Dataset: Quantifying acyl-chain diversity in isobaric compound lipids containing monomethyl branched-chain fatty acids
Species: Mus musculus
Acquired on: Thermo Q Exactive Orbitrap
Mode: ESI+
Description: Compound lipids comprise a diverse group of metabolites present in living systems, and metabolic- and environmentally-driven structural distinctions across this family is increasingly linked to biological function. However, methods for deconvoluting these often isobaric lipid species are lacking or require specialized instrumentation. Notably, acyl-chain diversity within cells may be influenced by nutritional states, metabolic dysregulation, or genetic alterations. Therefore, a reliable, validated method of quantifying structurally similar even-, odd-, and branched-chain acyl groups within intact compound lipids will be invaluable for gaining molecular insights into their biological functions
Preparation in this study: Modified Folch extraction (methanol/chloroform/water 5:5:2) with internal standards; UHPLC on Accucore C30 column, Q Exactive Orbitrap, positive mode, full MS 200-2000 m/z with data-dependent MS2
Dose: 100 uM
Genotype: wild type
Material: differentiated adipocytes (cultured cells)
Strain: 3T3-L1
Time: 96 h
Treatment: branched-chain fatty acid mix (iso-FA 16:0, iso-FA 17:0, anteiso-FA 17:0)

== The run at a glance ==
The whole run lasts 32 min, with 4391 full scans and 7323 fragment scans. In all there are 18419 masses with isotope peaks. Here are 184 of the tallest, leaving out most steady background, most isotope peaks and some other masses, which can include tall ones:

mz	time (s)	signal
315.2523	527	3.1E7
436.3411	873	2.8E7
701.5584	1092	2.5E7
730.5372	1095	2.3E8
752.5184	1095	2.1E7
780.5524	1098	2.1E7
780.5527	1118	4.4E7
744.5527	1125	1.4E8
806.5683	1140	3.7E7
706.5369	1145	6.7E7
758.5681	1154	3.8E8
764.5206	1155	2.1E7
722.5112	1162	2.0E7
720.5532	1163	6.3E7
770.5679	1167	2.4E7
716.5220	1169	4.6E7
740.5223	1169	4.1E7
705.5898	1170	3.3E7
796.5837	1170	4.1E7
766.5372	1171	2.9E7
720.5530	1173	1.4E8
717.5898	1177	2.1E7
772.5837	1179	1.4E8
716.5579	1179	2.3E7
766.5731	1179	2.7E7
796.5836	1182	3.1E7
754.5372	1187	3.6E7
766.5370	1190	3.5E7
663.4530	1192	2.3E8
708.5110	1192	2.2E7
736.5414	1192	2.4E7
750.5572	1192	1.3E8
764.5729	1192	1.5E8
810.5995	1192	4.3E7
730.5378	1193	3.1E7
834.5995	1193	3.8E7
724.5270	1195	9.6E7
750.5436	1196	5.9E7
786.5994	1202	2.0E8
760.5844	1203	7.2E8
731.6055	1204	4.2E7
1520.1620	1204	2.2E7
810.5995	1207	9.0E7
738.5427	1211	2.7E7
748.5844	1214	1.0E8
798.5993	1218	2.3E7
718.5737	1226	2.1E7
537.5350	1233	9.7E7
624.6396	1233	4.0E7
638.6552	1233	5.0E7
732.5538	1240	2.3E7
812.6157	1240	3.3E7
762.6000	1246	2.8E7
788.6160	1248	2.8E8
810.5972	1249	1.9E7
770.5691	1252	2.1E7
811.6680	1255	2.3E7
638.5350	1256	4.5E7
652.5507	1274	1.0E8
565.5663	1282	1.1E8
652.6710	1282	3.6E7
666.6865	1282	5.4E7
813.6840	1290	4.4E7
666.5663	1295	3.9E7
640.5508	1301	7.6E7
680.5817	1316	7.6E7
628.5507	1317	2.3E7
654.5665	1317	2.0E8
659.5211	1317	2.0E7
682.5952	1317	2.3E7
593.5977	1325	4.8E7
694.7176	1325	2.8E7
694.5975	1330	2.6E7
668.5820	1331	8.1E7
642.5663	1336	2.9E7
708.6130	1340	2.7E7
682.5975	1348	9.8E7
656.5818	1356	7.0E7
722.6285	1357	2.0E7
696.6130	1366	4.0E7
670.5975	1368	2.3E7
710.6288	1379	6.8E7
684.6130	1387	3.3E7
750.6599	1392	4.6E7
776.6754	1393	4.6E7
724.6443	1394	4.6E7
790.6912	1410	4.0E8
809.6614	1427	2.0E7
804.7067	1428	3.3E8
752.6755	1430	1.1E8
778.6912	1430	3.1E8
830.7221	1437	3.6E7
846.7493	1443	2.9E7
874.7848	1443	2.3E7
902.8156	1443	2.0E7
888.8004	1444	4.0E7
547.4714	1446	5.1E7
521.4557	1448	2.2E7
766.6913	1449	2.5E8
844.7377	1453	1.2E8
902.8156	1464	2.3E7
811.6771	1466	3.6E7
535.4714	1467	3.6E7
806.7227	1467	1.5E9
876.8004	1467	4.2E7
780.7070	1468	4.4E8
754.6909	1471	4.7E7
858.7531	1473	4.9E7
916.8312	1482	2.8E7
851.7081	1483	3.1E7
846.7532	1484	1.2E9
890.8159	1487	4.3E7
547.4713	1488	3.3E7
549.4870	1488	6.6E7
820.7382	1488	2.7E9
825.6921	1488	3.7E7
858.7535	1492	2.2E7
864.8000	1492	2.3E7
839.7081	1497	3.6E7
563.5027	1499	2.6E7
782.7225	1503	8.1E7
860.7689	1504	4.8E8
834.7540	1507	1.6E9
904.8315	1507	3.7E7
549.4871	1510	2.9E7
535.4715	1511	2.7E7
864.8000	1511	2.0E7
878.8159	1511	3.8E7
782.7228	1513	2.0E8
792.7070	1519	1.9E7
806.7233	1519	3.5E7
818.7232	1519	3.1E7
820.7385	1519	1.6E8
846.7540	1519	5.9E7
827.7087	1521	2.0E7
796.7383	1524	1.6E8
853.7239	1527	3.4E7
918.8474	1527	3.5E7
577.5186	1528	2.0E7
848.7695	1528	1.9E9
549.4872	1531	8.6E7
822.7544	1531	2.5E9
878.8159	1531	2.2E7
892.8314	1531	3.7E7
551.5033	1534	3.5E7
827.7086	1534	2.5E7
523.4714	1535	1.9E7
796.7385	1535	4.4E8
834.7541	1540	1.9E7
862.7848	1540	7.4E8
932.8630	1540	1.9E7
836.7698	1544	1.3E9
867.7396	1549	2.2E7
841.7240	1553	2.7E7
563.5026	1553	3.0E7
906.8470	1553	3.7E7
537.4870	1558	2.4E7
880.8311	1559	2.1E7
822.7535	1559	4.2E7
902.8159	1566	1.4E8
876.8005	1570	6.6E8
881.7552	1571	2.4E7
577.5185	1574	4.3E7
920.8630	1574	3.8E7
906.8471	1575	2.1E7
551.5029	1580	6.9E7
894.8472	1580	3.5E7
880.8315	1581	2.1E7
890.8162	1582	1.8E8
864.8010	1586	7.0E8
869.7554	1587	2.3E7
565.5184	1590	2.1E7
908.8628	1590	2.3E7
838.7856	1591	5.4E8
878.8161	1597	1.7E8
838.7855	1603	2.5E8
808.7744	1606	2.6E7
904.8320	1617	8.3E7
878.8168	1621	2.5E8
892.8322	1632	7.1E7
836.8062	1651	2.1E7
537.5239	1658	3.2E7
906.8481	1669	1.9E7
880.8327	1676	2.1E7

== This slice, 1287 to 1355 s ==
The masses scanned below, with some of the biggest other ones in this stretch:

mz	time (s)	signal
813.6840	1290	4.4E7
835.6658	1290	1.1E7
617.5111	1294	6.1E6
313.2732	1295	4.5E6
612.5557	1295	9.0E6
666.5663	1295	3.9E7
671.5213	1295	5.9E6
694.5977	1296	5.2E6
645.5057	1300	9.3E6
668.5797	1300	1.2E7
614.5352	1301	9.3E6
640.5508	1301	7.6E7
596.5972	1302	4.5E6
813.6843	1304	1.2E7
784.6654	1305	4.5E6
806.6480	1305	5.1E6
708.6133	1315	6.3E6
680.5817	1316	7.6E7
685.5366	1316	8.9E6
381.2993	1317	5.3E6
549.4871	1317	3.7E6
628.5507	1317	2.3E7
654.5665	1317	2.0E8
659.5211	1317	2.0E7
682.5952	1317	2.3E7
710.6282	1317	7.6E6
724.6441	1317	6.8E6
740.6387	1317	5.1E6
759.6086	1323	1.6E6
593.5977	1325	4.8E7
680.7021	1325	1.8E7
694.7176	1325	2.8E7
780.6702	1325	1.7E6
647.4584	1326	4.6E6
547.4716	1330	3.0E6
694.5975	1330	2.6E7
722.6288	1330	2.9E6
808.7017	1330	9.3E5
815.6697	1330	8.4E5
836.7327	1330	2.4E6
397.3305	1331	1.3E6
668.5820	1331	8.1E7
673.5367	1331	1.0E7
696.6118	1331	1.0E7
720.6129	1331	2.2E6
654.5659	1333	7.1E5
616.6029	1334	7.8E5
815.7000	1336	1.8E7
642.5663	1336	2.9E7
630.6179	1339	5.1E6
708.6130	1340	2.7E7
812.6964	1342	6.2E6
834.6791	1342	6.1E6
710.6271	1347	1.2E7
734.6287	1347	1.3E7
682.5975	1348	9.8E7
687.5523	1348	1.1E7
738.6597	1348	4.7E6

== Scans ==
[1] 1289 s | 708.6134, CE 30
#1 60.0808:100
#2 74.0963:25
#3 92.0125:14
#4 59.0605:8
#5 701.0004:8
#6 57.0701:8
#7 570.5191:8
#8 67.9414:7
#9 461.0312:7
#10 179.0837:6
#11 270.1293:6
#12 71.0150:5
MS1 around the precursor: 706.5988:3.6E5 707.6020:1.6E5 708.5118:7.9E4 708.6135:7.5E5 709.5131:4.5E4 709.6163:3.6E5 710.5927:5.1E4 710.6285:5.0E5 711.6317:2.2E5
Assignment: Best ion formula, uncertain: C43H82NO6+. Confidence 0.81.

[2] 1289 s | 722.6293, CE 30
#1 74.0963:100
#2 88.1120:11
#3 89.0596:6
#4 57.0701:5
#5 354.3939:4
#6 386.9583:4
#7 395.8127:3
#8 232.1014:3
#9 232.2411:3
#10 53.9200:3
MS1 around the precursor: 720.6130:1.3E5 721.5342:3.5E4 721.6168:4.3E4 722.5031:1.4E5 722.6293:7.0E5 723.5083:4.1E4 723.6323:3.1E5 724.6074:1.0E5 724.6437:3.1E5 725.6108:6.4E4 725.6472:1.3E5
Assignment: Candidate ion formulas, none certain: C44H84NO6+, score 0.80. By mass alone: 89.0596 C4H9O2+, 88.1120 C5H14N+, 74.0963 C4H12N+.

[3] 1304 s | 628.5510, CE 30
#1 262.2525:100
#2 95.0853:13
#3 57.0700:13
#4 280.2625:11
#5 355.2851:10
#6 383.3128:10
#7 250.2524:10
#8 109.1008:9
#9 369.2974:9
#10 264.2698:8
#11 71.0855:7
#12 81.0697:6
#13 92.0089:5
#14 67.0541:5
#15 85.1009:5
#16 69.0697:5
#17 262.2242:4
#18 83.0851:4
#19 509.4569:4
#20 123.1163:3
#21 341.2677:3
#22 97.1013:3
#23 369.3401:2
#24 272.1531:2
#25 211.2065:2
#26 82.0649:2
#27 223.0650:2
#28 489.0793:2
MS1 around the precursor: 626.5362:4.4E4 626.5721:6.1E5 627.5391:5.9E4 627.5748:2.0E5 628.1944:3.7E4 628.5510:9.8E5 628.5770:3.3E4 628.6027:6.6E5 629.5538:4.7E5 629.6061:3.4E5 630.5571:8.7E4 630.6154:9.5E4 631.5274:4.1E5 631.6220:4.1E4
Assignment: Composition C37H74NO6+; not identified further. A better scan would help confirm this. Confidence 0.91.

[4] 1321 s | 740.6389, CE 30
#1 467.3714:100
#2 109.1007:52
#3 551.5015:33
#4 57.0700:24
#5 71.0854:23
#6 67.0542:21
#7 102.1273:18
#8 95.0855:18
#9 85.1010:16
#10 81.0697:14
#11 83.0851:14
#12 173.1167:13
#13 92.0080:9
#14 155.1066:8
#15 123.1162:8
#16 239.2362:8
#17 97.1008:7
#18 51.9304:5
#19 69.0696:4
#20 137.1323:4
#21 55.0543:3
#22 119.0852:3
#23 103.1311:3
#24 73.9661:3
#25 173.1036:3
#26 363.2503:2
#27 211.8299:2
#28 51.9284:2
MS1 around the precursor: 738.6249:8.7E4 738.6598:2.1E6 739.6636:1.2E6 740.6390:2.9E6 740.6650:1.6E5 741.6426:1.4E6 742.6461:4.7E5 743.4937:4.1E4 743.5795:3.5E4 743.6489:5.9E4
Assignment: Composition C44H86NO7+; not identified further. Confidence 0.98.

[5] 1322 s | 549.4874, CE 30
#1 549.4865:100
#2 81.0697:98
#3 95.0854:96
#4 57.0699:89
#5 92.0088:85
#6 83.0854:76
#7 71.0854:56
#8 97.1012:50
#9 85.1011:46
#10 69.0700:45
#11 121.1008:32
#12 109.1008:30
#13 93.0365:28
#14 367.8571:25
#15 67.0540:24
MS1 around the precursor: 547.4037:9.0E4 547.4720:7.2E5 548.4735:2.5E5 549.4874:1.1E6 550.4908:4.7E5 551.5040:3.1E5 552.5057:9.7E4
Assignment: Composition C35H65O4+; not identified further. Confidence 0.99.

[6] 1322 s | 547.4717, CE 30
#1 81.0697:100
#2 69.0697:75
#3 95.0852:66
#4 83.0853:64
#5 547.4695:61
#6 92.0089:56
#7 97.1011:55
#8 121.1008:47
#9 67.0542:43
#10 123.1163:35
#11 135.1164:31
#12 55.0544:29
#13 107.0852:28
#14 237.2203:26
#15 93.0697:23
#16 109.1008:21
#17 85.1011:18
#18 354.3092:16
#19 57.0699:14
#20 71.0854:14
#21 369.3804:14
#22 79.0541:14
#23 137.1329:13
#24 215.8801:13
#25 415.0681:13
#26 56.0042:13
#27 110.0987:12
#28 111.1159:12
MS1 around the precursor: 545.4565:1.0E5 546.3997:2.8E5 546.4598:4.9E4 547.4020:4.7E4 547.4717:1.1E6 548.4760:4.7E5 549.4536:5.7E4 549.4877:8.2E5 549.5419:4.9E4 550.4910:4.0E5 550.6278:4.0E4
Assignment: C35H63O4+; most likely C35H64O5 as [M+H-H2O]+. No structure assigned. Confidence 0.93. Likely class: Glycerolipids.

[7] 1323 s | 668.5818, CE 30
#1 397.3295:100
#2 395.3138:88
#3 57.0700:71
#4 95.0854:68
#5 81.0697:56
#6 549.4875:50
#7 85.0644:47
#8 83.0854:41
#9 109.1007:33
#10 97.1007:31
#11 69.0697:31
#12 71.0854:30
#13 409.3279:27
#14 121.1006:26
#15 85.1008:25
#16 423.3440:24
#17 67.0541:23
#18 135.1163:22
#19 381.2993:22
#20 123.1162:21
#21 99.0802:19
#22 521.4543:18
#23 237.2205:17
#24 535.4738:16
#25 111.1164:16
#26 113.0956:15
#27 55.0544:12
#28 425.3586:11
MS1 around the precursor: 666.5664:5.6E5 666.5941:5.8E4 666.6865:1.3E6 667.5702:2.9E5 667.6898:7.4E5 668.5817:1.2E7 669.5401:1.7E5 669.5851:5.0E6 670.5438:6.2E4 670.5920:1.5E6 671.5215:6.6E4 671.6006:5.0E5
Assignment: triacylglycerol; TG 37:1; C40H74O6; [M+NH4]+.

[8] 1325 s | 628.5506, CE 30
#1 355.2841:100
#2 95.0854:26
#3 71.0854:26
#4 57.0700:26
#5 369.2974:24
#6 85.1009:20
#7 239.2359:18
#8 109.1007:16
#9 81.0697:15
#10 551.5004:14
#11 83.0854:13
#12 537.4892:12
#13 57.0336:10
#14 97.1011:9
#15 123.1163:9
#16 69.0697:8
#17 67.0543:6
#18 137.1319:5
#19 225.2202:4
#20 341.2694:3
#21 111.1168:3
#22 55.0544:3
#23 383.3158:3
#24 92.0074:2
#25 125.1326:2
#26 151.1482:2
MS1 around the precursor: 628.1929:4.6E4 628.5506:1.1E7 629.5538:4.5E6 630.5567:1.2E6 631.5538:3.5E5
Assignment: C37H74NO6+; most likely C37H70O6 as [M+NH4]+. No structure assigned. Confidence 0.94.

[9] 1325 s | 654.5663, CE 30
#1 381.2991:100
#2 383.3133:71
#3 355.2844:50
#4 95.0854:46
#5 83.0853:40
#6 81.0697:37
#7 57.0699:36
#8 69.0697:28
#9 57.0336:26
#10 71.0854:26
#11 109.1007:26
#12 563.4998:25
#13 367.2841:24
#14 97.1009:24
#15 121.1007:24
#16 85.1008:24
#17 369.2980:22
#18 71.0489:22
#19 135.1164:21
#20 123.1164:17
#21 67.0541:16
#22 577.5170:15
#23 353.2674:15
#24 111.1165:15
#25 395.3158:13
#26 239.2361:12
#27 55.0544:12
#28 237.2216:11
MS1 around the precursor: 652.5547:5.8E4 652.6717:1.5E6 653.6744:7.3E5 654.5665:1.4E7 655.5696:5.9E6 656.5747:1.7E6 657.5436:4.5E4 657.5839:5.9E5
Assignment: C39H76NO6+; most likely C39H72O6 as [M+NH4]+. No structure assigned. Confidence 0.94.

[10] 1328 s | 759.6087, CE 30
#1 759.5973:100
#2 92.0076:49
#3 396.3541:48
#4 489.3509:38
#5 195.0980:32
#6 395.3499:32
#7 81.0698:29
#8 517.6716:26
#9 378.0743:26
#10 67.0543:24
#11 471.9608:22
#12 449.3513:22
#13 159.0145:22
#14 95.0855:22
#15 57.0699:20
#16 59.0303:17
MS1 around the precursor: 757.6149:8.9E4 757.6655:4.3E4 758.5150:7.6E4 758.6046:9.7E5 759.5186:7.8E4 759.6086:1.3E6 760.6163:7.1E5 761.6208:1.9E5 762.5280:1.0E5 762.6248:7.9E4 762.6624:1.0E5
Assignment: Composition C45H84NaO7+; not identified further. This ion alone may not settle the call.

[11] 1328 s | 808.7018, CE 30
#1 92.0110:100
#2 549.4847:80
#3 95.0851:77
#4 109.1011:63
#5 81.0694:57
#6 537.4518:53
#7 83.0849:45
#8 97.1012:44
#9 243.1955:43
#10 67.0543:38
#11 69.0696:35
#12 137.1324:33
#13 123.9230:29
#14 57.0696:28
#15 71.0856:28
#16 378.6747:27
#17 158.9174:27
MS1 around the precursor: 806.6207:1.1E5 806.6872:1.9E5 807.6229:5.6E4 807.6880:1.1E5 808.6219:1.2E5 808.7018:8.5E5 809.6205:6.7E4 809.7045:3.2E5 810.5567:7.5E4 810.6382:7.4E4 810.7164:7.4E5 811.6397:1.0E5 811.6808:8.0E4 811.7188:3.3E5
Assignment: Best ion formula, uncertain: C49H94NO7+. Confidence 0.51.

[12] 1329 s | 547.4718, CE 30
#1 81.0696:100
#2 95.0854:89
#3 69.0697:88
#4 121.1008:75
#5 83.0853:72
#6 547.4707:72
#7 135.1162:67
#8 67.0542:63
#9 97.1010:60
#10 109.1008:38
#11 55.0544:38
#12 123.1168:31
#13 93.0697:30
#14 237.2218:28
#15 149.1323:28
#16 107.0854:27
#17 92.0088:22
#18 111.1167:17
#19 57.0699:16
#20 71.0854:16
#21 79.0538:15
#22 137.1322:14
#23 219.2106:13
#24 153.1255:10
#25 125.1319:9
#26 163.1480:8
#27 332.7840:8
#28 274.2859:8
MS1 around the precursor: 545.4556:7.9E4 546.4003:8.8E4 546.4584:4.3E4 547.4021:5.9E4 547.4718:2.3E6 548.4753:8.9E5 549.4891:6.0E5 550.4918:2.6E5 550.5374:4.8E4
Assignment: Composition C35H63O4+; not identified further. Confidence 0.99.

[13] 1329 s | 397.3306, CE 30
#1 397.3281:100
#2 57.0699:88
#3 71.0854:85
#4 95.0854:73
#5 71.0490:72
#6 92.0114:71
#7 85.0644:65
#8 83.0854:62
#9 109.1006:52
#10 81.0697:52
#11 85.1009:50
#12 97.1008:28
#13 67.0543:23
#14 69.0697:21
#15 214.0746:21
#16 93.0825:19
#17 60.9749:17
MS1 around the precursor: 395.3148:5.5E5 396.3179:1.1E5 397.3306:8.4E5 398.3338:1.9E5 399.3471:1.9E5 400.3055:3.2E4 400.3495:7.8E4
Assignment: Comes out with scan 7, which has this ion among its fragments, so it may be a piece formed before the scan. Without that clue: Best ion formula, uncertain: C24H45O4+. May be an in-source fragment. Confidence 0.81.

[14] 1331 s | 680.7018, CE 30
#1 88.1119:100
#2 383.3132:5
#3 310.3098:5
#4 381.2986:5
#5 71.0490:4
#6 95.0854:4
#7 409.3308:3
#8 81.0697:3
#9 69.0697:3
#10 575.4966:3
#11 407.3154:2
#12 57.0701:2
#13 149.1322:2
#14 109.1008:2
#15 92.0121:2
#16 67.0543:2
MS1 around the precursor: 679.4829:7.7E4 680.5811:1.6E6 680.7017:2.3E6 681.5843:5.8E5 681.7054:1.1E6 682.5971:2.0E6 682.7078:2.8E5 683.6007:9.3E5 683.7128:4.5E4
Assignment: Candidate ion formulas, none certain: C43H90N3O2+, score 0.13. By mass alone: 88.1119 C5H14N+.

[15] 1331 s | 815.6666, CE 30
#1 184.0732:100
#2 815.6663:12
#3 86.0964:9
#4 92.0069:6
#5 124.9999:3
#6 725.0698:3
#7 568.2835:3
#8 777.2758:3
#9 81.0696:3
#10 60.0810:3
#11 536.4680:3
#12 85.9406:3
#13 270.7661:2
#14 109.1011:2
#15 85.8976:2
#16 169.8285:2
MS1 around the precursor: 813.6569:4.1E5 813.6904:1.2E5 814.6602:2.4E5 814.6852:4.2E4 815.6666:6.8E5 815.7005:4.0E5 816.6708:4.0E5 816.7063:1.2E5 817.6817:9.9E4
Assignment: A weak lead: PC O-38:3, C46H88NO7P, [M+NH4]+. Confidence 0.55.

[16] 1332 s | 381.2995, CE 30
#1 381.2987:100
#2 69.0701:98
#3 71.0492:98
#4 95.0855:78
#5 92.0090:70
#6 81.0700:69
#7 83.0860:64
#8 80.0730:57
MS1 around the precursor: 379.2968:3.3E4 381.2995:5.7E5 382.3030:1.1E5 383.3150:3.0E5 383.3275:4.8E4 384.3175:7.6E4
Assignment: Comes out with scan 9, which has this ion among its fragments, so it may be a piece formed before the scan. Without that clue: Best ion formula, uncertain: C23H41O4+.

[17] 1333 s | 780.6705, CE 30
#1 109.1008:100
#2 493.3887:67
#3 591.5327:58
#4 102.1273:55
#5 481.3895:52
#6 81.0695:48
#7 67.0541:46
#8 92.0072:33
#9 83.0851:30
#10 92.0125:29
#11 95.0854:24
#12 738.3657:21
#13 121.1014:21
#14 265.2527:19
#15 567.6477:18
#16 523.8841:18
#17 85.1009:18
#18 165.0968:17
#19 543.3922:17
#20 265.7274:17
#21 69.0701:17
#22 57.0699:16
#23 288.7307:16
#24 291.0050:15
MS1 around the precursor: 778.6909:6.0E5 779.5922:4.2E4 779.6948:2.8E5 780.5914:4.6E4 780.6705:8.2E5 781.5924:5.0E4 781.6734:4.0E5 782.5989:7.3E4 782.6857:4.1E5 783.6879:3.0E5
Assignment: Best ion formula, uncertain: C47H90NO7+. Confidence 0.60.

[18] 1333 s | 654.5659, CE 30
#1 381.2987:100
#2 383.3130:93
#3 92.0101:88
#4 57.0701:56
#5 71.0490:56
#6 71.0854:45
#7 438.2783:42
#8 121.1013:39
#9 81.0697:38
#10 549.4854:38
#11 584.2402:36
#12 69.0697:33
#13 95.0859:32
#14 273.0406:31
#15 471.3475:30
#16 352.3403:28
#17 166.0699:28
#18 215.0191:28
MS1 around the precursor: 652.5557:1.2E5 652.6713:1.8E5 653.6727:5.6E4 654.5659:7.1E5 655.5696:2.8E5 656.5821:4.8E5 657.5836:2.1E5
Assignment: Best ion formula, uncertain: C39H76NO6+. Confidence 0.79.

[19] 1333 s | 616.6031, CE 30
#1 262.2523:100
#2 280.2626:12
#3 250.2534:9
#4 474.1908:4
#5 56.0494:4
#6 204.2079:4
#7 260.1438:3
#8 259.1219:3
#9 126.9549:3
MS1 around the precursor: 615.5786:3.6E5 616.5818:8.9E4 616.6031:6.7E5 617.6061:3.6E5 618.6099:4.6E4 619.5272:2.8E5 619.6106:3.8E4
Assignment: A weak lead: Cer 41:2;O2, C41H79NO3, [M+H-H2O]+. Confidence 0.56.

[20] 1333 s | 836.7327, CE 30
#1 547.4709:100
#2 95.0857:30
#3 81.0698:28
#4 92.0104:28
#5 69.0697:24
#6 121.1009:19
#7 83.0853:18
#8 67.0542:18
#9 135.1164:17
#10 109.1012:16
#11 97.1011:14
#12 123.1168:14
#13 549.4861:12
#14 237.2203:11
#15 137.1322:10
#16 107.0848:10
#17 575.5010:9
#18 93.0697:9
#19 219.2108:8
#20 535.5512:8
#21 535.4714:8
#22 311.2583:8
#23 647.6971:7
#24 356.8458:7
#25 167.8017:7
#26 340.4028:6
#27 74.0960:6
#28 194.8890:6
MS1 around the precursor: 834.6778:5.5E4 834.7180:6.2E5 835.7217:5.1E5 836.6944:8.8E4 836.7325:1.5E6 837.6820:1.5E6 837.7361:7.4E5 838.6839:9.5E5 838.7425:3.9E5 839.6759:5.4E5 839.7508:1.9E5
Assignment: C51H98NO7+; most likely C51H94O7 as [M+NH4]+. No structure assigned. Confidence 0.78.

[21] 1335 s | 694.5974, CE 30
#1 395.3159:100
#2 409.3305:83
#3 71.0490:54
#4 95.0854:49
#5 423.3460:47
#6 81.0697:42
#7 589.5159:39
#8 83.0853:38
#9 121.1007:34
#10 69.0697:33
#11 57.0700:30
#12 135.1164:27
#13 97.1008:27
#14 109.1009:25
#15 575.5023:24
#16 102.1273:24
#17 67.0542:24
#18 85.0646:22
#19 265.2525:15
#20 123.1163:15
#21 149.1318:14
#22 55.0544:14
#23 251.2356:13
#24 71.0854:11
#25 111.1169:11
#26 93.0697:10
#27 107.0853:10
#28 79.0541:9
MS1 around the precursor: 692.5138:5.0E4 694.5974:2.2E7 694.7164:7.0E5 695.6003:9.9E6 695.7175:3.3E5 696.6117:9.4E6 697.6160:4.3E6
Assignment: Composition C42H80NO6+; not identified further. Confidence 0.96. Likely class: Glycerolipids.

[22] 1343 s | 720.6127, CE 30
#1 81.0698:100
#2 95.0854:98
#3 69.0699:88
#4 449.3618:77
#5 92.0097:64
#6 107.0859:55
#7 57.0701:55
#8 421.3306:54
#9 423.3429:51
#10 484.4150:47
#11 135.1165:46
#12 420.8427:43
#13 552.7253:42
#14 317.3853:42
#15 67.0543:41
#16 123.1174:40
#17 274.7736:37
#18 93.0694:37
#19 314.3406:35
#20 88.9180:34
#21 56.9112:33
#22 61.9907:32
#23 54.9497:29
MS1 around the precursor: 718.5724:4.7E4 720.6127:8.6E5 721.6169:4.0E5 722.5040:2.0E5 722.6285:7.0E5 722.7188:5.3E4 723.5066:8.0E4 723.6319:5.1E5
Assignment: Best ion formula, uncertain: C44H82NO6+. Confidence 0.81.

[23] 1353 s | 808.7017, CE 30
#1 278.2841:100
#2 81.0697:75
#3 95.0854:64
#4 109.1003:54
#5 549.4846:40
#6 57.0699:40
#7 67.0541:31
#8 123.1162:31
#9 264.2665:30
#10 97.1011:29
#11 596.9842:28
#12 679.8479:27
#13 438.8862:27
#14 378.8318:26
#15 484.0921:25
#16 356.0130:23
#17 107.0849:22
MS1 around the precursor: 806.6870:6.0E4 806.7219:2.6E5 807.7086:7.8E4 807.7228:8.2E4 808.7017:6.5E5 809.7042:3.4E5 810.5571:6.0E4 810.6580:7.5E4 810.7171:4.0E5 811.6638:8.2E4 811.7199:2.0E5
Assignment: Best ion formula, uncertain: C49H94NO7+. Confidence 0.68.

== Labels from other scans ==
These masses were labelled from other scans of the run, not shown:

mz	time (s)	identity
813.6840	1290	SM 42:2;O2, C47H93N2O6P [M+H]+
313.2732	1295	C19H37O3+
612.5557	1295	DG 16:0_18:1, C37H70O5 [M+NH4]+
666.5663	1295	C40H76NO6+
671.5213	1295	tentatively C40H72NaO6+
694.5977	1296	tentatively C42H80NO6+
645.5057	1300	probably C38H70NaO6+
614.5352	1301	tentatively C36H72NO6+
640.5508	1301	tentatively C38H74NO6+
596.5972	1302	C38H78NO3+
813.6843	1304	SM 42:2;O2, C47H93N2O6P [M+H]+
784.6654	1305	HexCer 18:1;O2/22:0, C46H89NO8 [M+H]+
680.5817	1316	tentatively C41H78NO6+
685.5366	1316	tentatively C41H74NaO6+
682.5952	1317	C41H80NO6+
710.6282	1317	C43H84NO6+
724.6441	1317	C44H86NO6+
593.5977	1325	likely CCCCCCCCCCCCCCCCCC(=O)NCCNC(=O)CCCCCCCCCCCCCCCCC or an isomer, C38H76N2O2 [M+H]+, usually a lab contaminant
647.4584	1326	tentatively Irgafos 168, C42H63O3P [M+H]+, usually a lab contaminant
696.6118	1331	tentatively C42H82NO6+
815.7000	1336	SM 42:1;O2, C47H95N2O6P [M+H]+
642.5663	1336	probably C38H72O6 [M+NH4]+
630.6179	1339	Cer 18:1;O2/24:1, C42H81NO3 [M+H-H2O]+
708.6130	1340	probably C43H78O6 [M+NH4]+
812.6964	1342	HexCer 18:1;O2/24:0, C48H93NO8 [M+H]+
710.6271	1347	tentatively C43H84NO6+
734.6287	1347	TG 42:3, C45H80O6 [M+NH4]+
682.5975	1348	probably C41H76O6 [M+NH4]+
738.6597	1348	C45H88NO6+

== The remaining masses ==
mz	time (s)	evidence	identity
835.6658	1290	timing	probably [M+Na]+ of the molecule that gives 813.6840 (SM 42:2;O2)
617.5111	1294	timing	probably [M+Na]+ of the molecule that gives 612.5557 (DG 16:0_18:1)
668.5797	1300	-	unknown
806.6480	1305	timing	probably [M+Na]+ of the molecule that gives 784.6654 (HexCer 18:1;O2/22:0)
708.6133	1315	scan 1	tentatively C43H82NO6+
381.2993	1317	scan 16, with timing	C23H41O4+, probably an in-source fragment of the molecule that gives 654.5665 (C39H72O6)
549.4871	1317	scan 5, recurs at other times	C35H65O4+ (perhaps background, or a peak's tail)
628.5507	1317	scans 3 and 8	probably C37H70O6 [M+NH4]+
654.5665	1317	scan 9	probably C39H72O6 [M+NH4]+
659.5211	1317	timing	probably [M+Na]+ of the molecule that gives 654.5665 (C39H72O6)
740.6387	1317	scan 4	C44H86NO7+
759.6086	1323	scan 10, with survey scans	probably an isotope peak of 758.6050, and not the ion that its scan alone suggests
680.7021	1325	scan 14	unknown
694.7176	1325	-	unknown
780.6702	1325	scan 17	tentatively C47H90NO7+
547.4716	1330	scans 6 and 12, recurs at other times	probably C35H64O5 [M+H-H2O]+ (perhaps background, or a peak's tail)
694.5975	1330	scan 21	C42H80NO6+
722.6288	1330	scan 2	unknown
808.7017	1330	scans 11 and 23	tentatively C49H94NO7+
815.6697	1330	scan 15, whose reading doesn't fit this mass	unknown
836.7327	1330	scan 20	probably C51H94O7 [M+NH4]+
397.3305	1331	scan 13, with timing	C24H45O4+, probably an in-source fragment of the molecule that gives 668.5820 (TG 37:1)
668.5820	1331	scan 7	TG 37:1, C40H74O6 [M+NH4]+
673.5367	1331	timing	probably [M+Na]+ of the molecule that gives 668.5820 (TG 37:1)
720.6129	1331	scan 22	tentatively C44H82NO6+
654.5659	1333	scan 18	tentatively C39H76NO6+
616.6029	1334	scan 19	tentatively Cer 41:2;O2, C41H79NO3 [M+H-H2O]+
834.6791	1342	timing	probably [M+Na]+ of the molecule that gives 812.6964 (HexCer 18:1;O2/24:0)
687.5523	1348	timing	probably [M+Na]+ of the molecule that gives 682.5975 (C41H76O6)

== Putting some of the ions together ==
- At 1290 s, 2 masses probably come from one molecule, SM 42:2;O2 (C47H93N2O6P): 813.6840 [M+H]+ and 835.6658 [M+Na]+.
- At 1295 s, 2 masses probably come from one molecule, DG 16:0_18:1 (C37H70O5): 612.5557 [M+NH4]+ and 617.5111 [M+Na]+.
- At 1305 s, 2 masses probably come from one molecule, HexCer 18:1;O2/22:0 (C46H89NO8): 784.6654 [M+H]+ and 806.6480 [M+Na]+.
- At 1317 s, 3 masses probably come from one molecule, C39H72O6: 654.5665 [M+NH4]+, 659.5211 [M+Na]+ and 381.2993 fragment.
- At 1331 s, 3 masses probably come from one molecule, TG 37:1 (C40H74O6): 668.5820 [M+NH4]+, 673.5367 [M+Na]+ and 397.3305 fragment.
- At 1342 s, 2 masses probably come from one molecule, HexCer 18:1;O2/24:0 (C48H93NO8): 812.6964 [M+H]+ and 834.6791 [M+Na]+.
- At 1348 s, 2 masses probably come from one molecule, C41H76O6: 682.5975 [M+NH4]+ and 687.5523 [M+Na]+.